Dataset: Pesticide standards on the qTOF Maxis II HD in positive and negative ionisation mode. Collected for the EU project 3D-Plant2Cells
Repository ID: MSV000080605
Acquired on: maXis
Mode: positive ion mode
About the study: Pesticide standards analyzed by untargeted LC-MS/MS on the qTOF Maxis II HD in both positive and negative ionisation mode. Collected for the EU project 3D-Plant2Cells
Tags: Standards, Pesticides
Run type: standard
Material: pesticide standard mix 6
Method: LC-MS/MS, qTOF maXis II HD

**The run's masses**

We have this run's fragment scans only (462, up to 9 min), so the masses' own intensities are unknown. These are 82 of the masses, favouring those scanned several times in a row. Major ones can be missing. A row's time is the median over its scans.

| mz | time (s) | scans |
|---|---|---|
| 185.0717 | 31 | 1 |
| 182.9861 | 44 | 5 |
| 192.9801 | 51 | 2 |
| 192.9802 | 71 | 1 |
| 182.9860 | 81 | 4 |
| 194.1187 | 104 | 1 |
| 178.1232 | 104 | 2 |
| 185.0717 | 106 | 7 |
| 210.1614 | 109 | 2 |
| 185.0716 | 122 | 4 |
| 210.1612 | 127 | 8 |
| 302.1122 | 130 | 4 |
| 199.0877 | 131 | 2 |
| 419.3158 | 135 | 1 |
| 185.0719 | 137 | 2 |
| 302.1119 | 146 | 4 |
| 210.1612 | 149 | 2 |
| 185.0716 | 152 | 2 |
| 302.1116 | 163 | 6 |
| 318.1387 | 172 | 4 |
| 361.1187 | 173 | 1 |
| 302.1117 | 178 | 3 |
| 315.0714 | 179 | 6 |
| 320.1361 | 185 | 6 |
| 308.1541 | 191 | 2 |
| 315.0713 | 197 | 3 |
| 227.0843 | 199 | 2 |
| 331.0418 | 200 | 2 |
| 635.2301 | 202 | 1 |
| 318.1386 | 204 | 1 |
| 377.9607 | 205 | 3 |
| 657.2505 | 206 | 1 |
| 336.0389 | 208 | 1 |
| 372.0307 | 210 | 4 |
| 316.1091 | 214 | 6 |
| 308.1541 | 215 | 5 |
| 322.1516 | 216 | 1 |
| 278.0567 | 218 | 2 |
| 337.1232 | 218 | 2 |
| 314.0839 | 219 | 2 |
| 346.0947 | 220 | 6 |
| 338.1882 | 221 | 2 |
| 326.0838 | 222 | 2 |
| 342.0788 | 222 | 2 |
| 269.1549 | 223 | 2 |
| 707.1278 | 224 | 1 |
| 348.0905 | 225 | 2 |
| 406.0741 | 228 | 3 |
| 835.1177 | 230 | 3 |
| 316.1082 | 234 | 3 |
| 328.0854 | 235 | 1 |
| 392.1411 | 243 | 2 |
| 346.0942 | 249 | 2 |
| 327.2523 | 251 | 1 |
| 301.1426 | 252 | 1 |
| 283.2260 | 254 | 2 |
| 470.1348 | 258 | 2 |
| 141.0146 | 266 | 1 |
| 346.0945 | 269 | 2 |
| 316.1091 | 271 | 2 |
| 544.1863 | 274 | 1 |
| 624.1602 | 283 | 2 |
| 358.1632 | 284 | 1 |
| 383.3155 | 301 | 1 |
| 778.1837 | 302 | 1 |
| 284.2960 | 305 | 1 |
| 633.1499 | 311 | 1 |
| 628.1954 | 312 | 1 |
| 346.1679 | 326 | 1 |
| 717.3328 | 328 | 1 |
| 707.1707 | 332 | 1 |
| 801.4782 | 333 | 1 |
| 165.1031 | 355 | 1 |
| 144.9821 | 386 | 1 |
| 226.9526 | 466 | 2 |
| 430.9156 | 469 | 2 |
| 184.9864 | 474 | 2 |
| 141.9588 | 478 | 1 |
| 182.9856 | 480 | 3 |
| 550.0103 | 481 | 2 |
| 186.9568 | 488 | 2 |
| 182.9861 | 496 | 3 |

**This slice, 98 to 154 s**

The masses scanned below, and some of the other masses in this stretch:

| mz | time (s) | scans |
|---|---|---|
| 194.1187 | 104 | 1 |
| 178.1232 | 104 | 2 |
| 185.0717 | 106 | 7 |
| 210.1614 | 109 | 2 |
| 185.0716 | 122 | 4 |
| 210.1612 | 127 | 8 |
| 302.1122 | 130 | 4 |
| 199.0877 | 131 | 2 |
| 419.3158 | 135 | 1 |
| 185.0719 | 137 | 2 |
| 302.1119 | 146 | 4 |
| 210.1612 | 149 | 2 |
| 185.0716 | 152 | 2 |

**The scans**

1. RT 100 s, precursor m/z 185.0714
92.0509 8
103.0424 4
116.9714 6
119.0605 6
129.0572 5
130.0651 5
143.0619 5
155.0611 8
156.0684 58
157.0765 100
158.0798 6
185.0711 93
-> Fragment formulas: 157.0765 C10H9N2+, 155.0611 C10H7N2+, 130.0651 C9H8N+, 119.0605 C7H7N2+. [M+H]+ of Fuberidazole (C11H8N2O); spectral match. c1coc(-c2nc3ccccc3[nH]2)c1. Compound class: Organoheterocyclic compounds > Benzimidazoles.

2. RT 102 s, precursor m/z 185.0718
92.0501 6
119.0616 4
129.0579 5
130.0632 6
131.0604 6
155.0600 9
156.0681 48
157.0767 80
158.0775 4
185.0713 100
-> Fragment formulas: 157.0767 C10H9N2+, 155.0600 C10H7N2+. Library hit: Fuberidazole; C11H8N2O; [M+H]+; c1coc(-c2nc3ccccc3[nH]2)c1. Belongs to Organoheterocyclic compounds > Benzimidazoles.

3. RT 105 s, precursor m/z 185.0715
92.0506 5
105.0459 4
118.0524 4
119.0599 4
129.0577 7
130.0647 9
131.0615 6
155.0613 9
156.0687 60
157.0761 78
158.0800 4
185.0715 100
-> Peaks explained: 157.0761 C10H9N2+, 155.0613 C10H7N2+, 131.0615 C8H7N2+, 130.0647 C9H8N+, 119.0599 C7H7N2+, 92.0506 C6H6N+. C11H8N2O, seen as [M+H]+. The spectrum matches Fuberidazole, c1coc(-c2nc3ccccc3[nH]2)c1 (MSI level 2). Belongs to Organoheterocyclic compounds > Benzimidazoles.

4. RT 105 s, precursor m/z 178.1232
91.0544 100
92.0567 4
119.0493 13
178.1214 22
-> Assigned product ions: 119.0493 C8H7O+, 91.0544 C7H7+. The ion is C11H16NO+.
Structure candidates for C11H16NO [M]+, most likely first: (2-formylphenyl)methyl-trimethylazanium, C[N+](C)(C)Cc1ccccc1C=O, p=38% | (4-formylphenyl)methyl-trimethylazanium, C[N+](C)(C)Cc1ccc(C=O)cc1, p=25% | trimethyl-(2-oxo-1-phenylethyl)azanium, C[N+](C)(C)C(C=O)c1ccccc1, p=5% | trimethyl(phenacyl)azanium, C[N+](C)(C)CC(=O)c1ccccc1, p=5% | other, p=27%

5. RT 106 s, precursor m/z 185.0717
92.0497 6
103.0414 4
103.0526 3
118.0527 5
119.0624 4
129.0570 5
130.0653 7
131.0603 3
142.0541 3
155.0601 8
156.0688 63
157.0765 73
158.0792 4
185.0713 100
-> The precursor loses CO (carbon monoxide) to 157.0765, CH2O (formaldehyde) to 155.0601. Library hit: Fuberidazole; C11H8N2O; [M+H]+; c1coc(-c2nc3ccccc3[nH]2)c1. (Organoheterocyclic compounds / Benzimidazoles)

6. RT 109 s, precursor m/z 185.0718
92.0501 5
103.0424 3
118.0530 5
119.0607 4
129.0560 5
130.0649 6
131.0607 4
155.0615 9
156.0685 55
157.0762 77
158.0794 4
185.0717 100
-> Fragment formulas: 157.0762 C10H9N2+, 155.0615 C10H7N2+. Fuberidazole, C11H8N2O, [M+H]+, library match (level 2). SMILES c1coc(-c2nc3ccccc3[nH]2)c1. (Organoheterocyclic compounds > Benzimidazoles)

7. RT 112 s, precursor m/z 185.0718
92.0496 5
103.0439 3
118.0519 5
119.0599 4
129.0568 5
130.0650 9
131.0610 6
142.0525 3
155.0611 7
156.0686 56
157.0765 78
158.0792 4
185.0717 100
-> Losses: CO (carbon monoxide) to 157.0765. Putatively Fuberidazole (C11H8N2O, [M+H]+): c1coc(-c2nc3ccccc3[nH]2)c1. Belongs to Benzimidazoles.

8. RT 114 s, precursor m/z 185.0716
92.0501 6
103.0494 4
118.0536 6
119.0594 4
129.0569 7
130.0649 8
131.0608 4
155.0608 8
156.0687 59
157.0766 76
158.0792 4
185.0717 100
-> Losses: CO (carbon monoxide) to 157.0766, CH2O (formaldehyde) to 155.0608. [M+H]+ of Fuberidazole (C11H8N2O); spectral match. c1coc(-c2nc3ccccc3[nH]2)c1. Class: Organoheterocyclic compounds / Benzimidazoles.

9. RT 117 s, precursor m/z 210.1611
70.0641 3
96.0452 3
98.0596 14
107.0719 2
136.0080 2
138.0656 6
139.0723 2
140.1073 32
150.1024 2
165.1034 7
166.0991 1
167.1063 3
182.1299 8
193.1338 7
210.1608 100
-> The precursor loses H3N (ammonia) to 193.1338, C2H4 (ethylene) to 182.1299, C2H7N (dimethylamine or ethylamine) to 165.1034. [M+H]+, C11H19N3O, CCCCc1c(C)[nH]c(NCC)nc1=O, ethirimol [level 2] No standard was run, so an isomer is possible. Compound class: Organoheterocyclic compounds > Diazines.

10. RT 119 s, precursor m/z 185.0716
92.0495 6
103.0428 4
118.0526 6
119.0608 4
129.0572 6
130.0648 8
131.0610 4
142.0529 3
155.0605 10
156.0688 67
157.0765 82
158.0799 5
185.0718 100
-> Assigned ions: 157.0765 C10H9N2+, 155.0605 C10H7N2+, 131.0610 C8H7N2+, 130.0648 C9H8N+, 119.0608 C7H7N2+, 92.0495 C6H6N+. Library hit: Fuberidazole; C11H8N2O; [M+H]+; c1(-c2ccco2)nc2ccccc2[nH]1. Class: Benzimidazoles.

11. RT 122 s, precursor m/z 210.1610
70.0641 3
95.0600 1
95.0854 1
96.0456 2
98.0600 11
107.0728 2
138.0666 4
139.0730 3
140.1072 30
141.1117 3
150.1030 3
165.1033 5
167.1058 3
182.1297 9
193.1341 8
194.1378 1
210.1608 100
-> Assigned ions: 140.1072 C8H14NO+, 98.0600 C5H8NO+. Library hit: ethirimol; C11H19N3O; [M+H]+; CCCCc1c(C)[nH]c(NCC)nc1=O. Class: Organoheterocyclic compounds > Diazines.

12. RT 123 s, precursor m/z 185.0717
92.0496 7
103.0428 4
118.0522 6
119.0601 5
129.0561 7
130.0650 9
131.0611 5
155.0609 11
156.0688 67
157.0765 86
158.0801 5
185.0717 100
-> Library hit: Fuberidazole; C11H8N2O; [M+H]+; c1ccc(-c2nc3ccccc3[nH]2)o1. Compound class: Organoheterocyclic compounds > Benzimidazoles.

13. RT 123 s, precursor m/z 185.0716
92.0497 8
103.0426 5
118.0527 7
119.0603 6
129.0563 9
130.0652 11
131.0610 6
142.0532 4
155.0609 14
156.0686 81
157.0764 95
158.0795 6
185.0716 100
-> Fragments: 157.0764 C10H9N2+, 155.0609 C10H7N2+. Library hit: Fuberidazole; C11H8N2O; [M+H]+; c1coc(-c2nc3ccccc3[nH]2)c1. Compound class: Benzimidazoles.

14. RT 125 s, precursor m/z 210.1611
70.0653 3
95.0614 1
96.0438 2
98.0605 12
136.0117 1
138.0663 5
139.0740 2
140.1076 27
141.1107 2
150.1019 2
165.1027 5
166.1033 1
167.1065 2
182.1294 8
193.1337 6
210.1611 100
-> Losses: C2H4 (ethylene) to 182.1294. C11H19N3O, seen as [M+H]+. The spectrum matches ethirimol, CCCCc1c(C)[nH]c(NCC)nc1=O (MSI level 2). Belongs to Organoheterocyclic compounds / Diazines.

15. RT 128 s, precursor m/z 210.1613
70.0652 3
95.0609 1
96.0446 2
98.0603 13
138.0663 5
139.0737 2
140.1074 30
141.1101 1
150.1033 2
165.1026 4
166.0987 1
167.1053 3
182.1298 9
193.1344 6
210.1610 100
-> Assigned product ions: 140.1074 C8H14NO+, 98.0603 C5H8NO+. Putatively ethirimol (C11H19N3O, [M+H]+): c1(=O)nc(NCC)[nH]c(C)c1CCCC. Belongs to Organoheterocyclic compounds / Diazines.

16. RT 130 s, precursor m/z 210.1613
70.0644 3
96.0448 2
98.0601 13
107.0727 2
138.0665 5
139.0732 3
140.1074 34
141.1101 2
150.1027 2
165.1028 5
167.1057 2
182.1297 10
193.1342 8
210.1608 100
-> Fragment formulas: 140.1074 C8H14NO+, 98.0601 C5H8NO+. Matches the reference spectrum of ethirimol. Formula C11H19N3O, ion [M+H]+, structure CCCCc1c(C)[nH]c(NCC)nc1=O. Compound class: Organoheterocyclic compounds > Diazines.

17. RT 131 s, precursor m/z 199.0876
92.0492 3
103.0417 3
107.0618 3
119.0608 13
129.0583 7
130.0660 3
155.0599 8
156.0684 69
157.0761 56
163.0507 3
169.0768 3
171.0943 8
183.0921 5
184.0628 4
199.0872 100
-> Neutral losses: C2H2O to 157.0761. Fragments: 169.0768 C11H9N2+, 157.0761 C10H9N2+, 155.0599 C10H7N2+, 130.0660 C9H8N+, 119.0608 C7H7N2+, 92.0492 C6H6N+. Likely 2-(5-methylfuran-2-yl)-1H-benzimidazole, Cc1ccc(-c2nc3ccccc3[nH]2)o1 (C12H10N2O, [M+H]+).
Structure candidates for C12H10N2O [M+H]+, most likely first: 2-(5-methylfuran-2-yl)-1H-benzimidazole, Cc1ccc(-c2nc3ccccc3[nH]2)o1, p=71% | other, p=29%

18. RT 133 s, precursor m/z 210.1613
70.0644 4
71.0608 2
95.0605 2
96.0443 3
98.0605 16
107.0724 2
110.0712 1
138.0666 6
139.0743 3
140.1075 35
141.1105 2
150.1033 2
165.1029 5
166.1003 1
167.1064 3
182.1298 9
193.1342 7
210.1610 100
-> Fragment formulas: 140.1075 C8H14NO+, 98.0605 C5H8NO+. [M+H]+ of ethirimol (C11H19N3O); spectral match. CCCCc1c(C)[nH]c(NCC)nc1=O. Belongs to Organoheterocyclic compounds / Diazines.

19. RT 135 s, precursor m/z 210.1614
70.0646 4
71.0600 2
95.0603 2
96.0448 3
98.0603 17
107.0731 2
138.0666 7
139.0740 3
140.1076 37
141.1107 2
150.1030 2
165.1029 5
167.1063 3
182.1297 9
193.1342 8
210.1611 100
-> Fragments: 193.1342 C11H17N2O+, 182.1297 C9H16N3O+, 140.1076 C8H14NO+, 98.0603 C5H8NO+. ethirimol, C11H19N3O, [M+H]+, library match (level 2). SMILES CCCCc1c(C)[nH]c(NCC)nc1=O. (Organoheterocyclic compounds > Diazines)

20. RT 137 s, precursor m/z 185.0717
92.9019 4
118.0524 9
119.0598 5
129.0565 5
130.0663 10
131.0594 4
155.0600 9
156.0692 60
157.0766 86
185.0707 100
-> Assigned ions: 157.0766 C10H9N2+, 155.0600 C10H7N2+, 130.0663 C9H8N+. C11H8N2O, seen as [M+H]+. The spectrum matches Fuberidazole, c1coc(-c2nc3ccccc3[nH]2)c1 (MSI level 2). Compound class: Organoheterocyclic compounds > Benzimidazoles.

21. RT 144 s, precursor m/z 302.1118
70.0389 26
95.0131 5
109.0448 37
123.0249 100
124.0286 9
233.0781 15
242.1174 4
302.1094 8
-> Marker ions: 109.0448 fluorobenzyl. Tentative: flutriafol (C16H13F2N3O, [M+H]+), OC(Cn1cncn1)(c1ccc(F)cc1)c1ccccc1F, or a close isomer.

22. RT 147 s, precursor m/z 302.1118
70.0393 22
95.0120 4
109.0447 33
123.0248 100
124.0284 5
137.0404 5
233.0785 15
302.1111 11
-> Peaks explained: 123.0248 C7H4FO+, 109.0447 C7H6F+. C16H13F2N3O, seen as [M+H]+; assigned to flutriafol, OC(Cn1cncn1)(c1ccc(F)cc1)c1ccccc1F. Likely class: Benzene and substituted derivatives.
Structure candidates for C16H13F2N3O [M+H]+, most likely first: flutriafol, OC(Cn1cncn1)(c1ccc(F)cc1)c1ccccc1F, p=100% | other, p=0%

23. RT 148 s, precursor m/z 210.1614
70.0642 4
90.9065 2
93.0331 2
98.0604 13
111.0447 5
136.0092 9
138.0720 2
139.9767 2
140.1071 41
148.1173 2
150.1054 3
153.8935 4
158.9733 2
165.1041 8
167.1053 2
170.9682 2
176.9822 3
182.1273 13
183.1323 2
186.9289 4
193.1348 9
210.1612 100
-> Neutral losses: NH3 to 193.1348, C2H7N to 165.1041. C11H19N3O, seen as [M+H]+; assigned to ethirimol, CCCCc1c(C)[nH]c(NCC)nc1=O. This scan alone may not settle the call.
Structure candidates for C11H19N3O [M+H]+, most likely first: ethirimol, CCCCc1c(C)[nH]c(NCC)nc1=O, p=93% | other, p=7%

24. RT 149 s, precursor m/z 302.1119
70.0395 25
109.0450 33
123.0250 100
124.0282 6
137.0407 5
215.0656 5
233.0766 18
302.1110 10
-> Characteristic ions: 109.0450 fluorobenzyl. [M+H]+ of C16H13F2N3O. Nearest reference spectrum flutriafol, OC(Cn1cncn1)(c1ccc(F)cc1)c1ccccc1F; the fit is partial, so an isomer is as likely.

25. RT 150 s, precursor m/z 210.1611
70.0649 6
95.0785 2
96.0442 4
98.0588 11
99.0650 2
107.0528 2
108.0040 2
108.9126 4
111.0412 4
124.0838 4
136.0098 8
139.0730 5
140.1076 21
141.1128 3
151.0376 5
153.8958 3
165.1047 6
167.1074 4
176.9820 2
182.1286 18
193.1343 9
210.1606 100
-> Neutral losses: NH3 to 193.1343, C2H4 to 182.1286. Peaks explained: 193.1343 C11H17N2O+, 182.1286 C9H16N3O+, 140.1076 C8H14NO+, 96.0442 C5H6NO+, 70.0649 C4H8N+. C11H19N3O, seen as [M+H]+; assigned to ethirimol, CCCCc1c(C)[nH]c(NCC)nc1=O.

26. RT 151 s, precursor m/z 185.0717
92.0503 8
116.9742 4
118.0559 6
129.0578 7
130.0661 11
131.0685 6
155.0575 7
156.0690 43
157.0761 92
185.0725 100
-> Neutral losses: CO to 157.0761. Peaks explained: 157.0761 C10H9N2+, 130.0661 C9H8N+, 92.0503 C6H6N+. [M+H]+ of C11H8N2O; best candidate, uncertain: Fuberidazole, c1coc(-c2nc3ccccc3[nH]2)c1. Likely class: Benzimidazoles.
Structure candidates, most likely first: Fuberidazole, c1coc(-c2nc3ccccc3[nH]2)c1 as [M+H]+, p=61% | 1H-pyrrolo[1,2-a]benzimidazole-3-carbaldehyde, O=CC1=CCn2c1nc1ccccc12 as [M+H]+, p=7% | 3-(furan-3-yl)-1H-benzimidazol-3-ium, c1ccc2c(c1)[nH]c[n+]2-c1ccoc1 as [M+H]+, p=5% | [1,4]oxazepino[4,5-a]benzimidazole, C1=Cc2nc3ccccc3n2C=CO1 as [M+H]+, p=4% | other, p=23%

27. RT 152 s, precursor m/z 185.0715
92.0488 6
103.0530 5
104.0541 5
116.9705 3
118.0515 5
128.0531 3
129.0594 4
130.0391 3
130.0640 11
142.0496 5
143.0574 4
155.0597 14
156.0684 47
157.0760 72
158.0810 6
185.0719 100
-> Neutral losses: CO to 157.0760, CH2O to 155.0597. Best ion formula, uncertain: C11H9N2O+. The call may need more than this one scan.
Structure candidates, most likely first: Fuberidazole, c1coc(-c2nc3ccccc3[nH]2)c1 as [M+H]+, p=33% | 1H-pyrrolo[1,2-a]benzimidazole-3-carbaldehyde, O=CC1=CCn2c1nc1ccccc12 as [M+H]+, p=4% | 3-(furan-3-yl)-1H-benzimidazol-3-ium, c1ccc2c(c1)[nH]c[n+]2-c1ccoc1 as [M+H]+, p=3% | other, p=60%

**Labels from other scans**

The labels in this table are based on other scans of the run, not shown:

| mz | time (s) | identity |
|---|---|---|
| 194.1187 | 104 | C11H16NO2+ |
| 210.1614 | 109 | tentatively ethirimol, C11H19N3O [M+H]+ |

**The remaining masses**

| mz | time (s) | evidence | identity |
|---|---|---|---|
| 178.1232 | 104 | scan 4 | C11H16NO+ |
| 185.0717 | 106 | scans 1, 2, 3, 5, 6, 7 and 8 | putatively Fuberidazole, C11H8N2O [M+H]+ |
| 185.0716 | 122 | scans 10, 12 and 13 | putatively Fuberidazole, C11H8N2O [M+H]+ |
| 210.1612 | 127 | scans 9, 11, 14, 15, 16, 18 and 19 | putatively ethirimol, C11H19N3O [M+H]+ |
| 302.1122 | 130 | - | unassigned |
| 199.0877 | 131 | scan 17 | likely 2-(5-methylfuran-2-yl)-1H-benzimidazole, C12H10N2O [M+H]+ |
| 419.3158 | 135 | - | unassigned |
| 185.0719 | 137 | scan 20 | putatively Fuberidazole, C11H8N2O [M+H]+ |
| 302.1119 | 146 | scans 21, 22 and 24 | flutriafol, C16H13F2N3O [M+H]+ |
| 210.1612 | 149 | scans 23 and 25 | likely ethirimol, C11H19N3O [M+H]+ |
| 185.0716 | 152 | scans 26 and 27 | tentatively Fuberidazole, C11H8N2O [M+H]+ |